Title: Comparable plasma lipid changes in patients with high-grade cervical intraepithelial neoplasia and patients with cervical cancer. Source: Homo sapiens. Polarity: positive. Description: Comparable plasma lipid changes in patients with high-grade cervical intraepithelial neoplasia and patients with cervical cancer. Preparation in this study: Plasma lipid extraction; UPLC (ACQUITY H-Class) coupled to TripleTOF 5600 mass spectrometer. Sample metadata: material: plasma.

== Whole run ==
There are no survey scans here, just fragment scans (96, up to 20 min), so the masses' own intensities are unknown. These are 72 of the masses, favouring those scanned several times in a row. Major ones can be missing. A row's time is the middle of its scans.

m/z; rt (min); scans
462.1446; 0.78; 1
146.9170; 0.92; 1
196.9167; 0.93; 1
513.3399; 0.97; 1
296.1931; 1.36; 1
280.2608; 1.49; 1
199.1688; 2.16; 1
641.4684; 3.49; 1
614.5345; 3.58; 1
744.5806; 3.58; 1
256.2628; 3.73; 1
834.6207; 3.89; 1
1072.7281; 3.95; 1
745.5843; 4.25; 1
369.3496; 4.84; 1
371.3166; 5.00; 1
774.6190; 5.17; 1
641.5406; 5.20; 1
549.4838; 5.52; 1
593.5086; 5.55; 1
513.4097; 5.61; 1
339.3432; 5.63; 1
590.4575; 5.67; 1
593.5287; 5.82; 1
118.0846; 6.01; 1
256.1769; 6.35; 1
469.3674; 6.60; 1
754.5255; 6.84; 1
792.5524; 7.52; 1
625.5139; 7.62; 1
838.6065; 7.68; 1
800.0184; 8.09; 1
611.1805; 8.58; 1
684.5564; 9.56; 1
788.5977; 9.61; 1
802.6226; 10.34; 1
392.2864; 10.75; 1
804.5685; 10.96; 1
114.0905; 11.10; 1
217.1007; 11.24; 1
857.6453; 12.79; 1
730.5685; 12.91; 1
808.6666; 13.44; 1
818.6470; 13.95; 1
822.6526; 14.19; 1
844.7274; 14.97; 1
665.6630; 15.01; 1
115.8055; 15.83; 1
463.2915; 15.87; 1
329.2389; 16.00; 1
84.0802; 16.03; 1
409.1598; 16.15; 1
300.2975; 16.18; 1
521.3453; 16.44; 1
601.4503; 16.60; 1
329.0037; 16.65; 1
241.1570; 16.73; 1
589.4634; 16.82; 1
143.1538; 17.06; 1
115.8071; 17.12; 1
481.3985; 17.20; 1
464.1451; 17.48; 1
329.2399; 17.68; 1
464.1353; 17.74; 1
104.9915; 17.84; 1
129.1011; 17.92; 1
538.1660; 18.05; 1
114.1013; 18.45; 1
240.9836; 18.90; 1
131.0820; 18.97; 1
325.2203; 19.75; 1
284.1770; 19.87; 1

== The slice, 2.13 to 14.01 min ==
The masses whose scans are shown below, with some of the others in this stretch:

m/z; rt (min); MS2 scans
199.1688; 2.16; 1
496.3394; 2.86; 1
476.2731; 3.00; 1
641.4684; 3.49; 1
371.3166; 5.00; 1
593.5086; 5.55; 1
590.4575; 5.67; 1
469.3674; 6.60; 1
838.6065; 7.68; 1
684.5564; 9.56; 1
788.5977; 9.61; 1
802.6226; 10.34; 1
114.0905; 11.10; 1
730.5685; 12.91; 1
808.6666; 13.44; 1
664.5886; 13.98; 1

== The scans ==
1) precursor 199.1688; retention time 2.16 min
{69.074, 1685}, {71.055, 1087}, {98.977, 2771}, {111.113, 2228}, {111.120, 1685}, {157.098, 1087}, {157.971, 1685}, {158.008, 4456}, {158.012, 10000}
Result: Best ion formula, uncertain: C12H23O2+. The call may need more than this one scan. Some main peaks are unassigned, so the spectrum may be mixed.

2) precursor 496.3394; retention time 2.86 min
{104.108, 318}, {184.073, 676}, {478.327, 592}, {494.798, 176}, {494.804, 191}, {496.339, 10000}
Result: Ion formula C24H51NO7P+; adduct and structure open.

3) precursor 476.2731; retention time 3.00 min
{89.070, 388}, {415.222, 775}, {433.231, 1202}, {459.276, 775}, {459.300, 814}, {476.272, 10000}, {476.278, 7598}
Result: Likely the lipid LPE 16:0 (C21H44NO7P, [M+Na]+). Estimated probability 0.81.
Peak formulas, by exact mass: 476.278: C21H44NNaO7P+ (precursor); 476.272: C21H44NNaO7P+ (precursor); 433.231: C19H39NaO7P+ loss of C2H5N; 415.222: C19H37NaO6P+ loss of C2H7NO

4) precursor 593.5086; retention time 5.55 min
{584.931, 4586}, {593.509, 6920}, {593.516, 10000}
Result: Likely inorganic or metal-containing ion. This scan alone may not settle the call. Estimated probability 0.78.

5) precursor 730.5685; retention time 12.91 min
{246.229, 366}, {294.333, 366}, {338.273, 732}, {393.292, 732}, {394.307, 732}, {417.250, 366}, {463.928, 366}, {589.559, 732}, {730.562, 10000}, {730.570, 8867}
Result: Best ion formula, uncertain: C41H81NO7P+. Estimated probability 0.57.
Peak formulas, by exact mass: 730.570: C41H81NO7P+ (precursor); 589.559: C39H73O3+

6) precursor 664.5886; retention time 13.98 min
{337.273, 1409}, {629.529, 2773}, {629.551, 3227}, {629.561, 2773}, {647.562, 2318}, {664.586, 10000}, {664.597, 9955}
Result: Best ion formula, uncertain: C41H78NO5+.
Peak formulas, by exact mass: 664.586: C41H78NO5+ (precursor); 647.562: C41H75O5+ loss of NH3; 629.551: C41H73O4+ loss of H2O + NH3; 337.273: C21H37O3+

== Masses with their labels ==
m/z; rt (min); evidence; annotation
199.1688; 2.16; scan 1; tentatively C12H23O2+ (the spectrum may be mixed)
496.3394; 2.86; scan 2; probably C24H51NO7P+
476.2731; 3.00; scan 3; likely LPE 16:0, C21H44NO7P [M+Na]+
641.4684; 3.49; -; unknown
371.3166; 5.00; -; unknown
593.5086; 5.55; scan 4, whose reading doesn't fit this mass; unknown
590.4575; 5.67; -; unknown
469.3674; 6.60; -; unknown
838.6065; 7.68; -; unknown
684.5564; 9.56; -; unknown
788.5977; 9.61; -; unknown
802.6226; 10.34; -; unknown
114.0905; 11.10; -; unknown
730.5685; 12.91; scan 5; tentatively C41H81NO7P+
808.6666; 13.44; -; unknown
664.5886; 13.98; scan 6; tentatively C41H78NO5+